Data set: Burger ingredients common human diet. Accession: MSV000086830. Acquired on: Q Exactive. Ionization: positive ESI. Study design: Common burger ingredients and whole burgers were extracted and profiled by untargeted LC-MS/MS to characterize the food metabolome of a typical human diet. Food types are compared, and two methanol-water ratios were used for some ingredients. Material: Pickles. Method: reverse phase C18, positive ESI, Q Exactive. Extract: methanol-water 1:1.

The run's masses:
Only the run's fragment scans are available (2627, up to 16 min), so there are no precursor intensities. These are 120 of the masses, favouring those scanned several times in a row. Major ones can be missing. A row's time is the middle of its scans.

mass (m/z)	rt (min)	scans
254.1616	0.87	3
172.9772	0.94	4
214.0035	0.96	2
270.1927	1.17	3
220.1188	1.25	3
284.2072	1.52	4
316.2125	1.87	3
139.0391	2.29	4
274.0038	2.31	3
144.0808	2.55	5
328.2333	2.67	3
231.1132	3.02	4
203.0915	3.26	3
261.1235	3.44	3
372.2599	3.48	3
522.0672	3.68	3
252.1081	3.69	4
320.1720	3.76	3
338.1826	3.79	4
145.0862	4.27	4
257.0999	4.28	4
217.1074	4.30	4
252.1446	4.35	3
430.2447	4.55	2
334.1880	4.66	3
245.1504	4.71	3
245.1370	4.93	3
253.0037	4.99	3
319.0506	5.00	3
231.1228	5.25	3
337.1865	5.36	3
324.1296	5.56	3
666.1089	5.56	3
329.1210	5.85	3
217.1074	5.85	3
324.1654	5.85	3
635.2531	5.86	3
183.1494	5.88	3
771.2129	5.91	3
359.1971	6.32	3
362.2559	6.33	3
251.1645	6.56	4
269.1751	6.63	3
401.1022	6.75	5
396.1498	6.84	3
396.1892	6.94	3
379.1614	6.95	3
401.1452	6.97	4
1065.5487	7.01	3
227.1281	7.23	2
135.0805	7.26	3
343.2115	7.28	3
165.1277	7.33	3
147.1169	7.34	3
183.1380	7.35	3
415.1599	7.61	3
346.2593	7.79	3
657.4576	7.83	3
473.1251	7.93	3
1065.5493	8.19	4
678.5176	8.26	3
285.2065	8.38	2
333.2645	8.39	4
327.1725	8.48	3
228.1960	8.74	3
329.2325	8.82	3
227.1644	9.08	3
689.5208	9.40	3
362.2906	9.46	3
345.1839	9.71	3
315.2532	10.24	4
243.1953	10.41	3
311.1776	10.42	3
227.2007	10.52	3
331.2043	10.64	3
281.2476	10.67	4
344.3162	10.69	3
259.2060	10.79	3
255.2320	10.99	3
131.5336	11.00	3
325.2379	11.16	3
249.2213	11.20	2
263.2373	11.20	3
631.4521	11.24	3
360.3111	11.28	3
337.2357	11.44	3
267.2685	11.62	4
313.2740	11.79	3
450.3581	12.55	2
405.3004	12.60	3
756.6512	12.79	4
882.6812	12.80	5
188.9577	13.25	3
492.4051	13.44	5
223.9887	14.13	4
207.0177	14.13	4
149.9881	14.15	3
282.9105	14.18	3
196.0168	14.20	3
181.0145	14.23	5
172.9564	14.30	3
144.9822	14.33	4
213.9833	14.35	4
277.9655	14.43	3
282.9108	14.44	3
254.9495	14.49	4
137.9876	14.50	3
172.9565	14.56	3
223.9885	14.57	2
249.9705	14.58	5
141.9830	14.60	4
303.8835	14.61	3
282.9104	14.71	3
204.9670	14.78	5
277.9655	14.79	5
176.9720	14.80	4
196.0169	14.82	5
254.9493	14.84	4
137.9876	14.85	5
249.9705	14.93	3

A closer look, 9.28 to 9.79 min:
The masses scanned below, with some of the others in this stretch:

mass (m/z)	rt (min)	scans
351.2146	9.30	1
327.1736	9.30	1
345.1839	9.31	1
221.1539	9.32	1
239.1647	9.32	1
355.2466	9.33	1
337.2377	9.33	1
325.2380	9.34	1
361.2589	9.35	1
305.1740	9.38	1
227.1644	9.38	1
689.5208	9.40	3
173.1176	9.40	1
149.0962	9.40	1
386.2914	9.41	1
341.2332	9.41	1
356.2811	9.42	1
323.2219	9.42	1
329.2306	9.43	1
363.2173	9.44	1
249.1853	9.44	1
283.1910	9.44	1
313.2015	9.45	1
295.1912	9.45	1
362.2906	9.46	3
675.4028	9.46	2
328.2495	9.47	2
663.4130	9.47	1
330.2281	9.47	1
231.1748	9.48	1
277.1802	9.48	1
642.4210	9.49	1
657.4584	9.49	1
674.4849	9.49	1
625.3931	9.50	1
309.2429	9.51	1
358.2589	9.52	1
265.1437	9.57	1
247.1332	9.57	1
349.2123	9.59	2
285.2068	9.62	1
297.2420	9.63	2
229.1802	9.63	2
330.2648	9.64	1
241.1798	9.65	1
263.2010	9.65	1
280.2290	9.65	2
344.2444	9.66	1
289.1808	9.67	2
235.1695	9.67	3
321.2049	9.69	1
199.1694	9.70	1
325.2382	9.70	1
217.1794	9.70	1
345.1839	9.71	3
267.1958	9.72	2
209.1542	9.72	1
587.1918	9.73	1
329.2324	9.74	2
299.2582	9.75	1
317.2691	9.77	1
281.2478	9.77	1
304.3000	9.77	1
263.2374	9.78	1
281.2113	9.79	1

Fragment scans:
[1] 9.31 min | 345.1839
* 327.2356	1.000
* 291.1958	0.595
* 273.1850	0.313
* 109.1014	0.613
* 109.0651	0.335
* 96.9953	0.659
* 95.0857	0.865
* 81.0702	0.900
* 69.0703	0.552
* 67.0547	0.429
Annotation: Low-mass fragments fit 109.1014 C8H13+, 95.0857 C7H11+, 81.0702 C6H9+, 69.0703 C5H9+, 67.0547 C5H7+. No confident formula. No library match.

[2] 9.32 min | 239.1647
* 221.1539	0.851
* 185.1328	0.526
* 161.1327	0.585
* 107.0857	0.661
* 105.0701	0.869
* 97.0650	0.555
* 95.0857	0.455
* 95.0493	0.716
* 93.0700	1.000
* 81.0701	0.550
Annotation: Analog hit: FA 18:2;O3 | [M+H-2H2O]+ | delta -54.0470 | -C4H6. That gives C14H23O3+. The scaffold is a hypothesis.

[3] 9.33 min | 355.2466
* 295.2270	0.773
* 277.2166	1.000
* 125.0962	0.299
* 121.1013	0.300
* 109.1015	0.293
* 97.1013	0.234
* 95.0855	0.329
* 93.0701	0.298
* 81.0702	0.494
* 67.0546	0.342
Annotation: Best ion formula, uncertain: C20H35O5+. This ion alone may not settle the call. Confidence 0.61.

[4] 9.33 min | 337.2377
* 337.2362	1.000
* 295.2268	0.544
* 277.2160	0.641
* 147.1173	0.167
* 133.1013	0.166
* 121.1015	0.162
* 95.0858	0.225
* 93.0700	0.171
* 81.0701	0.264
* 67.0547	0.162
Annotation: The ion is C20H33O4+. Confidence 1.00.

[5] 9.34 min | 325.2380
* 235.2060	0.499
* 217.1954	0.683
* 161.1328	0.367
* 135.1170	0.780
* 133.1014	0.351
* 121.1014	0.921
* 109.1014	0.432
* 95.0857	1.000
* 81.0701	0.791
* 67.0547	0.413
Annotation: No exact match. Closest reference: Nephrosteranic acid, CCCCCCCCCCCC1OC(=O)C(C)C1C(=O)O ([M+H]+ 299.2217), shifted by +26.0157 (+C2H2). Ion C19H33O4+, neutral C19H32O4. Suggests C2H2 more (two carbons and a double bond). The link is tentative.

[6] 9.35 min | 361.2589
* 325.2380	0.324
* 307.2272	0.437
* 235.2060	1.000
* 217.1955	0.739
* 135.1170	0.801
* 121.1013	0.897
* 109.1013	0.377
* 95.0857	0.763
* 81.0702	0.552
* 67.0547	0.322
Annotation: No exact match. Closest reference: Acaranoic acid, CCCCCCCCCCC1CC(C(=O)O)C(C)C(=O)O1 ([M+CH3OH+H]+ 331.2479), shifted by +30.0106 (+CH2O). Likely C18H32O5, observed as [M+CH3OH+H]+. Treat the relationship as a lead only.

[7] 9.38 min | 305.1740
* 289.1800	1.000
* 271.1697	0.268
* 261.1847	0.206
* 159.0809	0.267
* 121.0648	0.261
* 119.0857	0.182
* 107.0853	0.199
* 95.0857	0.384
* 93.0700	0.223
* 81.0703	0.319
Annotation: Mass differences fit CO2 to 261.1847. Best ion formula, uncertain: C18H25O4+. Confidence 0.74.

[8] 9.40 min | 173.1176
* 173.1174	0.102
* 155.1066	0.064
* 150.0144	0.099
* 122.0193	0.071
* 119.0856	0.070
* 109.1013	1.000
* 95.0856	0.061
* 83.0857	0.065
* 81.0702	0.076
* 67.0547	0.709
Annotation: The ion is C9H17O3+. Confidence 1.00.

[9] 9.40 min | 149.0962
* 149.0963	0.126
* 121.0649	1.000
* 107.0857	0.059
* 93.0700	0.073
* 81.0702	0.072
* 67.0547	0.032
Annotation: The ion is C10H13O+. Confidence 1.00.

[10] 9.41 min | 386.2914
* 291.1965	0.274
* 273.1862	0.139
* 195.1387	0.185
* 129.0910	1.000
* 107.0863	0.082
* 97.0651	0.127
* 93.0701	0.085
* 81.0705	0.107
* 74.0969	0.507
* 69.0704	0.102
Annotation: Low-mass fragments fit 129.0910 C7H13O2+, 97.0651 C6H9O+, 81.0705 C6H9+, 74.0969 C4H12N+, 69.0704 C5H9+. Formula candidates: C21H40NO5+, score 0.54. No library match.

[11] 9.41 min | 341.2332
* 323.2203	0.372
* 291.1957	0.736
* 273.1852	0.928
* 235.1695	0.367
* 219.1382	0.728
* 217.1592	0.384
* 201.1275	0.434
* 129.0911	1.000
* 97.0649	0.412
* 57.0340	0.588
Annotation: The ion is C19H33O5+. Confidence 0.96.

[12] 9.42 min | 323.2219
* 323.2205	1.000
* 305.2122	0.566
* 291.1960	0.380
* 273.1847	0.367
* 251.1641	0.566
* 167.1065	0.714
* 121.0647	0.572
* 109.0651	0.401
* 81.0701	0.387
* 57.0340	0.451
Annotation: The ion is C19H31O4+. Confidence 1.00.

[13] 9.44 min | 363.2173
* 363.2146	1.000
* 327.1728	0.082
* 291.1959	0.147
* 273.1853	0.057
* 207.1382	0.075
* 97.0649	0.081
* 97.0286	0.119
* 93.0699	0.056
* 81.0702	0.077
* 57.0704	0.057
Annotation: Low-mass fragments fit 97.0649 C6H9O+, 97.0286 C5H5O2+, 93.0699 C7H9+, 81.0702 C6H9+, 57.0704 C4H9+. No confident formula. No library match.

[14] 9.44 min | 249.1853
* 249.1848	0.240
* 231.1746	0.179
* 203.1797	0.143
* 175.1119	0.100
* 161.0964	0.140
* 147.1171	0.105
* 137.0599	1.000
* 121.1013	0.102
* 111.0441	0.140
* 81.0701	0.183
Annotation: The ion is C16H25O2+. Confidence 0.99.

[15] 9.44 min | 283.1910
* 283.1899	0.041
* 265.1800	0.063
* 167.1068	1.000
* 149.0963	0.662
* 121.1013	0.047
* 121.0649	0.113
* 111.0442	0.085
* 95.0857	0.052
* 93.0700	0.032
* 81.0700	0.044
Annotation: Ion C16H27O4+, likely [M+H]+ of C16H26O4; structure open. Confidence 0.82.
Candidates for C16H26O4 [M+H]+, with the chance of each:
- 0.27 (3,5-dihydroxy-1-adamantyl) 2,2-dimethylbutanoate, CCC(C)(C)C(=O)OC12CC3CC(O)(CC(O)(C3)C1)C2
- 0.07 (3,5-dihydroxy-1-adamantyl) 2,3-dimethylbutanoate, CC(C)C(C)C(=O)OC12CC3CC(O)(CC(O)(C3)C1)C2
- 0.05 (3,5-dihydroxy-1-adamantyl) 2-methylpentanoate, CCCC(C)C(=O)OC12CC3CC(O)(CC(O)(C3)C1)C2
- 0.05 (2,3-dihydroxy-1-adamantyl) 2,2-dimethylbutanoate, CCC(C)(C)C(=O)OC12CC3CC(CC(O)(C3)C1O)C2
- 0.56 not listed

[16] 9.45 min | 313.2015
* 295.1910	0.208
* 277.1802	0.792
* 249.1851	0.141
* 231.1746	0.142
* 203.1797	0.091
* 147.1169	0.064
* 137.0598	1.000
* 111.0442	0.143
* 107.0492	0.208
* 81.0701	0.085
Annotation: Ion C17H29O5+, likely [M+H]+ of C17H28O5; structure open. Confidence 0.95.
Candidates for C17H28O5 [M+H]+, with the chance of each:
- 0.46 11-(2-hydroxy-3,4-dimethyl-5-oxofuran-2-yl)undecanoic acid, CC1=C(C)C(O)(CCCCCCCCCCC(=O)O)OC1=O
- 0.54 not listed

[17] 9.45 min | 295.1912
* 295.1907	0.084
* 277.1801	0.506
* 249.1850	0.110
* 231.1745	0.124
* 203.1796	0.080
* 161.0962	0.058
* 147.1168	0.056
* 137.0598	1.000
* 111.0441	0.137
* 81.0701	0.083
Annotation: Comes out with scan 16, and the two masses fit one molecule, C17H28O5, as [M+H]+ there and [M+H-H2O]+ here. That would make the ion C17H27O4+.

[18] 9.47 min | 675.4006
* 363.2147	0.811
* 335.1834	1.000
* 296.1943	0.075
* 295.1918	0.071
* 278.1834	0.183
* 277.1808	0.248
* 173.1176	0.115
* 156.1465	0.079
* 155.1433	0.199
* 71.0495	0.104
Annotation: Low-mass fragments fit 173.1176 C9H17O3+, 155.1433 C10H19O+, 71.0495 C4H7O+. No confident formula. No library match.

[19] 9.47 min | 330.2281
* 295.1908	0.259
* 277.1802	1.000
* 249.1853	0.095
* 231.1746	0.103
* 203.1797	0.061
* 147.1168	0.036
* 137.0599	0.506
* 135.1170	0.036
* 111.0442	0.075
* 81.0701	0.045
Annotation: Appears at about the same time as scan 16, and together they fit one molecule, C17H28O5, as [M+H]+ there and [M+NH4]+ here. So this ion is probably C17H32NO5+.

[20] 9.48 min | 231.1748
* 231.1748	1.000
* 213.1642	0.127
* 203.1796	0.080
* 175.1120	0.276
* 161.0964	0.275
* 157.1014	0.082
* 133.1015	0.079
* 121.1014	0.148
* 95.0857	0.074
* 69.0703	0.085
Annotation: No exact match. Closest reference: Nootkatone, C=C(C)C1CCC2=CC(=O)CC(C)C2(C)C1 ([M+H]+ 219.1743), shifted by +12.0000 (+C). Ion C16H23O+, neutral C16H22O. The scaffold is a hypothesis.

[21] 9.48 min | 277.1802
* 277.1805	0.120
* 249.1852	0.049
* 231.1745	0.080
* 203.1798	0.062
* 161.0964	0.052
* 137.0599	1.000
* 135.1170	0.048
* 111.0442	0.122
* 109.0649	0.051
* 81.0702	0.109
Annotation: Appears at about the same time as scan 16, and together they fit one molecule, C17H28O5, as [M+H]+ there and [M+H-2H2O]+ here. The ion is then C17H25O3+.

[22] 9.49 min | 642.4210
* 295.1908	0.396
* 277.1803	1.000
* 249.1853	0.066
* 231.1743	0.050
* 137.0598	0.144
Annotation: The ion is C34H60NO10+. This ion alone may not settle the call. Confidence 0.90.

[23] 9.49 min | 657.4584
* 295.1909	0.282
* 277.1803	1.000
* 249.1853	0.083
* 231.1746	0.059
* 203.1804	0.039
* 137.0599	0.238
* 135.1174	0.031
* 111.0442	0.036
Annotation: Formula candidates: C36H65O10+, score 0.84. Top candidate: [M+H]+ of C36H64O10. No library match.

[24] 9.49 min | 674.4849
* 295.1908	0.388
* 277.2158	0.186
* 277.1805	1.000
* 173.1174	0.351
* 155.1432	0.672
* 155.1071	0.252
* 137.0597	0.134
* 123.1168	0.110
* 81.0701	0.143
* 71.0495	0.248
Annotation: Low-mass fragments fit 173.1174 C9H17O3+, 155.1432 C10H19O+, 155.1071 C9H15O2+, 81.0701 C6H9+, 71.0495 C4H7O+. Formula candidates: C36H68NO10+, score 0.76. Top candidate: [M+NH4]+ of C36H64O10. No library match.

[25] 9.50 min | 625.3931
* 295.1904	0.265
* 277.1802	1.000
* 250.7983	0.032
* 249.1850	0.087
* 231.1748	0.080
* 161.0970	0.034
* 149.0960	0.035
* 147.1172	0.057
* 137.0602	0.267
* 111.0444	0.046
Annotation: The ion is C34H57O10+. Confidence 0.98.

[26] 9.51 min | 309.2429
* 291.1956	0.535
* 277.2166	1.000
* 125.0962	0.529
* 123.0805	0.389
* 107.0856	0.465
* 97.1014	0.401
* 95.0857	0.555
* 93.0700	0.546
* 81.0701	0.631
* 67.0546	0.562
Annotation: Level 3: related to FA 18:3;O, with +CH2 (+14.0157 Da). Formula C19H32O3, [M+H]+. Reads as one more CH2 (methylated form or homolog). Treat the relationship as a lead only.

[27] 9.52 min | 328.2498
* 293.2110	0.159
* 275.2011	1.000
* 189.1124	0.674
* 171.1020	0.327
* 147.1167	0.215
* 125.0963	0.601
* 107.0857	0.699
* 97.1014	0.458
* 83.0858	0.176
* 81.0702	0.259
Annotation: Ion C18H34NO4+, likely [M+NH4]+ of C18H30O4; structure open. Confidence 0.95.

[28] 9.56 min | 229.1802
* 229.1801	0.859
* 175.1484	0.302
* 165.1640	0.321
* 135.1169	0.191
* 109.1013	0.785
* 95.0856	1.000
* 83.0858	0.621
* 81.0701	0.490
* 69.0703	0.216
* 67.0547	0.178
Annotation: The ion is C13H25O3+. Confidence 1.00. Likely class: Fatty Acyls.

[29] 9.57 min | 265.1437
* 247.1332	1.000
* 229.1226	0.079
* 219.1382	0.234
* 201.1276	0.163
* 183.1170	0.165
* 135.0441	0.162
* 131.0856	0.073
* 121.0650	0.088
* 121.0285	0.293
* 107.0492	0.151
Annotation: The ion is C15H21O4+. Confidence 1.00.

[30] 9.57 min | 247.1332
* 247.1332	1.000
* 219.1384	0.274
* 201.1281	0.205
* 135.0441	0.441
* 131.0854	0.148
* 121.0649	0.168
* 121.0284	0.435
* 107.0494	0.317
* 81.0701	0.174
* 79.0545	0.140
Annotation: Best ion formula, uncertain: C15H19O3+. Confidence 0.85.

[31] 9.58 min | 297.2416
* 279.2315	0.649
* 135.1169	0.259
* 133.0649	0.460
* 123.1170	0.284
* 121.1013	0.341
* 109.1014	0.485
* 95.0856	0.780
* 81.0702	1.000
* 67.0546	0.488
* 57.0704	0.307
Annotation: The ion is C18H33O3+. Confidence 1.00.

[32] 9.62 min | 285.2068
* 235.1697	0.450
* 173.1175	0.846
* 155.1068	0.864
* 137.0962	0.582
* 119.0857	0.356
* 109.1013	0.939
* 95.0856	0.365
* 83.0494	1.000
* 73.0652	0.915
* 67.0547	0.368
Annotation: The ion is C16H29O4+. Confidence 0.99.

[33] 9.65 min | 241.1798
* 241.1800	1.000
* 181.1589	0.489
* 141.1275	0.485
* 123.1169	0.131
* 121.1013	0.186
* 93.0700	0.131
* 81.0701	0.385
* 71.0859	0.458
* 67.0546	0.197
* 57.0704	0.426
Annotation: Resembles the [M+H-H2O]+ spectrum of 8-hydroxy-8-(3-octyloxiran-2-yl)octanoic acid (CCCCCCCCC1OC1C(O)CCCCCCC(=O)O, m/z 297.2424); the precursor differs by -C4H8. Ion formula C14H25O3+. The link is tentative.

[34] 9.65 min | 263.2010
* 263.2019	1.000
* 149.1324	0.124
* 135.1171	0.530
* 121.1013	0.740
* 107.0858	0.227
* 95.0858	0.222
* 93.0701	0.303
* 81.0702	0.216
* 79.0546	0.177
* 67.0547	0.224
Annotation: The ion is C17H27O2+. Confidence 1.00.

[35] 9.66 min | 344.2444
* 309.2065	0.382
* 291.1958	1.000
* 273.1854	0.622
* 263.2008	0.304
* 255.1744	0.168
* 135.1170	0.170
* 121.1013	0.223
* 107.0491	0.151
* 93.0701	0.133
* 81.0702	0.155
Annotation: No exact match. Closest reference: alprostadil, CCCCCC(O)C=CC1C(O)CC(=O)C1CCCCCCC(=O)O ([M+NH4]+ 372.2744), shifted by -28.0313 (-C2H4). That gives C18H30O5 ([M+NH4]+). Treat the relationship as a lead only.

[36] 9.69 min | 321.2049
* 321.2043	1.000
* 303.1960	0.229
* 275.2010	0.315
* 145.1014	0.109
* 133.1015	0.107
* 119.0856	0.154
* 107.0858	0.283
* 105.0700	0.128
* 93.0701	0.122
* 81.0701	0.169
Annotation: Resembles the [M+H-2H2O]+ spectrum of FA 18:2;O3 (m/z 293.2111); the precursor differs by +CO. Ion formula C19H29O4+. Treat the relationship as a lead only.

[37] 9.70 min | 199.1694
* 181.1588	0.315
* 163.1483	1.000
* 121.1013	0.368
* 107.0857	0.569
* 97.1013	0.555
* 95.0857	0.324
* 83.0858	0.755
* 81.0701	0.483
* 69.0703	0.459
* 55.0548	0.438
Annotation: The ion is C12H23O2+. Confidence 1.00.

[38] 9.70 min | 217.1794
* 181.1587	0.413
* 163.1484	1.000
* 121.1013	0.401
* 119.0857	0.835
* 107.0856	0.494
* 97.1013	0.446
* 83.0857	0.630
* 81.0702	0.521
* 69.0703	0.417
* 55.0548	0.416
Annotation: Ion C12H25O3+, likely [M+H]+ of C12H24O3; structure open. Confidence 0.96. Likely class: Fatty Acyls.

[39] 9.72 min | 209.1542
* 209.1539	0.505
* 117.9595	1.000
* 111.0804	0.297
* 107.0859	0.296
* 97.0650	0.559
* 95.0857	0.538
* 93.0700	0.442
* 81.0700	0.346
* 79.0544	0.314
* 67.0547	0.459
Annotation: The ion is C13H21O2+. Confidence 1.00.

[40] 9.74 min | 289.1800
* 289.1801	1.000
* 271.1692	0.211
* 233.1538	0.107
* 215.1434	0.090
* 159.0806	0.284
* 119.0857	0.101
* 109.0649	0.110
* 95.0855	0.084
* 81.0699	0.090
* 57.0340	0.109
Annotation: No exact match. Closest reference: FA 18:2;O3 ([M+H-2H2O]+ 293.2111), shifted by -4.0313 (-H4). That gives C18H25O3+. Treat the relationship as a lead only.

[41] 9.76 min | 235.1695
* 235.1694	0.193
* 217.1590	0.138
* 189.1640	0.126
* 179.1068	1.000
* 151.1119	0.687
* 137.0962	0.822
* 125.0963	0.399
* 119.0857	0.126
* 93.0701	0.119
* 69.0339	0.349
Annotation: The ion is C15H23O2+. Confidence 1.00.

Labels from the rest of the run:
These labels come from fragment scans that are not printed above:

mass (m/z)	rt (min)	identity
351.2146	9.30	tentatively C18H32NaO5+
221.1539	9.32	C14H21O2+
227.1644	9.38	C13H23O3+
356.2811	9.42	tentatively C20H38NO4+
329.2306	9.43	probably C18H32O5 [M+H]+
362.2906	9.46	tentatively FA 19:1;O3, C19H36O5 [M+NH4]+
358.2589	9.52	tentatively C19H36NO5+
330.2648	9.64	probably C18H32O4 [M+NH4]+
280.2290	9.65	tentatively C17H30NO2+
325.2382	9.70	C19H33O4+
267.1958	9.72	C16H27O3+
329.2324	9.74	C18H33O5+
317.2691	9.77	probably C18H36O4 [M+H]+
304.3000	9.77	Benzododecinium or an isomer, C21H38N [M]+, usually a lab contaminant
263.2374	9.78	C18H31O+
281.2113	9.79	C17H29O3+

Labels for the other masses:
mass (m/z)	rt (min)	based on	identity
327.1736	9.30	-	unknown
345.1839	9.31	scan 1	unknown
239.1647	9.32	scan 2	C14H23O3+
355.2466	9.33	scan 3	tentatively C20H35O5+
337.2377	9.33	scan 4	C20H33O4+
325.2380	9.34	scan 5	probably C19H32O4 [M+H]+
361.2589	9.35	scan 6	probably C18H32O5 [M+CH3OH+H]+
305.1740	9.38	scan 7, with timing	tentatively C18H25O4+, though it may just be [M+Na]+ of the molecule that gives 283.1910 (C16H26O4)
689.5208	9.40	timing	probably [2M+H]+ of the molecule that gives 362.2906 (tentatively FA 19:1;O3)
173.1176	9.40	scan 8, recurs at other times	C9H17O3+ (perhaps background, or a peak's tail)
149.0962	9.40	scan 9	C10H13O+
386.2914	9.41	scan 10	unknown
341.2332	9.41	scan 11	C19H33O5+
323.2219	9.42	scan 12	C19H31O4+
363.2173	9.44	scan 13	unknown
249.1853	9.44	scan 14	C16H25O2+
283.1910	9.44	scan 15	probably C16H26O4 [M+H]+
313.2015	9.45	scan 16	probably C17H28O5 [M+H]+
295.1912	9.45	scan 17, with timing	probably [M+H-H2O]+ of the molecule that gives 313.2015 (C17H28O5)
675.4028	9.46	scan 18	unknown
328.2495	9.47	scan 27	probably C18H30O4 [M+NH4]+
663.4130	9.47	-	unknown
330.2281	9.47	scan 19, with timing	probably [M+NH4]+ of the molecule that gives 313.2015 (C17H28O5)
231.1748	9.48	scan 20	probably C16H22O [M+H]+
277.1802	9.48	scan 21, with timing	probably [M+H-2H2O]+ of the molecule that gives 313.2015 (C17H28O5)
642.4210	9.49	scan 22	probably C34H60NO10+
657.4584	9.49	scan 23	unknown
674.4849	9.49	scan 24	unknown
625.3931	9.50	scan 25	C34H57O10+
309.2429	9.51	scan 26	probably C19H32O3 [M+H]+
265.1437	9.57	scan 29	C15H21O4+
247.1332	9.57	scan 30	tentatively C15H19O3+
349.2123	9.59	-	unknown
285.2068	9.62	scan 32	C16H29O4+
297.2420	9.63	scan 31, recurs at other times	C18H33O3+ (perhaps background, or a peak's tail)
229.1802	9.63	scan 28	C13H25O3+
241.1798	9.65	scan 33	C14H25O3+
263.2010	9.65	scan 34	C17H27O2+
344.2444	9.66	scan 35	probably C18H30O5 [M+NH4]+
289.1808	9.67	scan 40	C18H25O3+
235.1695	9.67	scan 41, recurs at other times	C15H23O2+ (perhaps background, or a peak's tail)
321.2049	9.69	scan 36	C19H29O4+
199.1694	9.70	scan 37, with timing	probably [M+H-H2O]+ of the molecule that gives 217.1794 (C12H24O3)
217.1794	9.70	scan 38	probably C12H24O3 [M+H]+
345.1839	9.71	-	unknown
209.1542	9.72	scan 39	C13H21O2+
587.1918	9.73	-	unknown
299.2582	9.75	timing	probably [M+H-H2O]+ of the molecule that gives 317.2691 (C18H36O4)
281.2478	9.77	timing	probably [M+H-2H2O]+ of the molecule that gives 317.2691 (C18H36O4)

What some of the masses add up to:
- At 9.45 min, 4 masses probably come from one molecule, C17H28O5: 313.2015 [M+H]+, 330.2281 [M+NH4]+, 295.1912 [M+H-H2O]+ and 277.1802 [M+H-2H2O]+.
- At 9.46 min, 2 masses probably come from one molecule, tentatively FA 19:1;O3 (C19H36O5): 362.2906 [M+NH4]+ and 689.5208 [2M+H]+.
- At 9.70 min, 2 masses probably come from one molecule, C12H24O3: 217.1794 [M+H]+ and 199.1694 [M+H-H2O]+.
- At 9.77 min, 3 masses probably come from one molecule, C18H36O4: 317.2691 [M+H]+, 299.2582 [M+H-H2O]+ and 281.2478 [M+H-2H2O]+.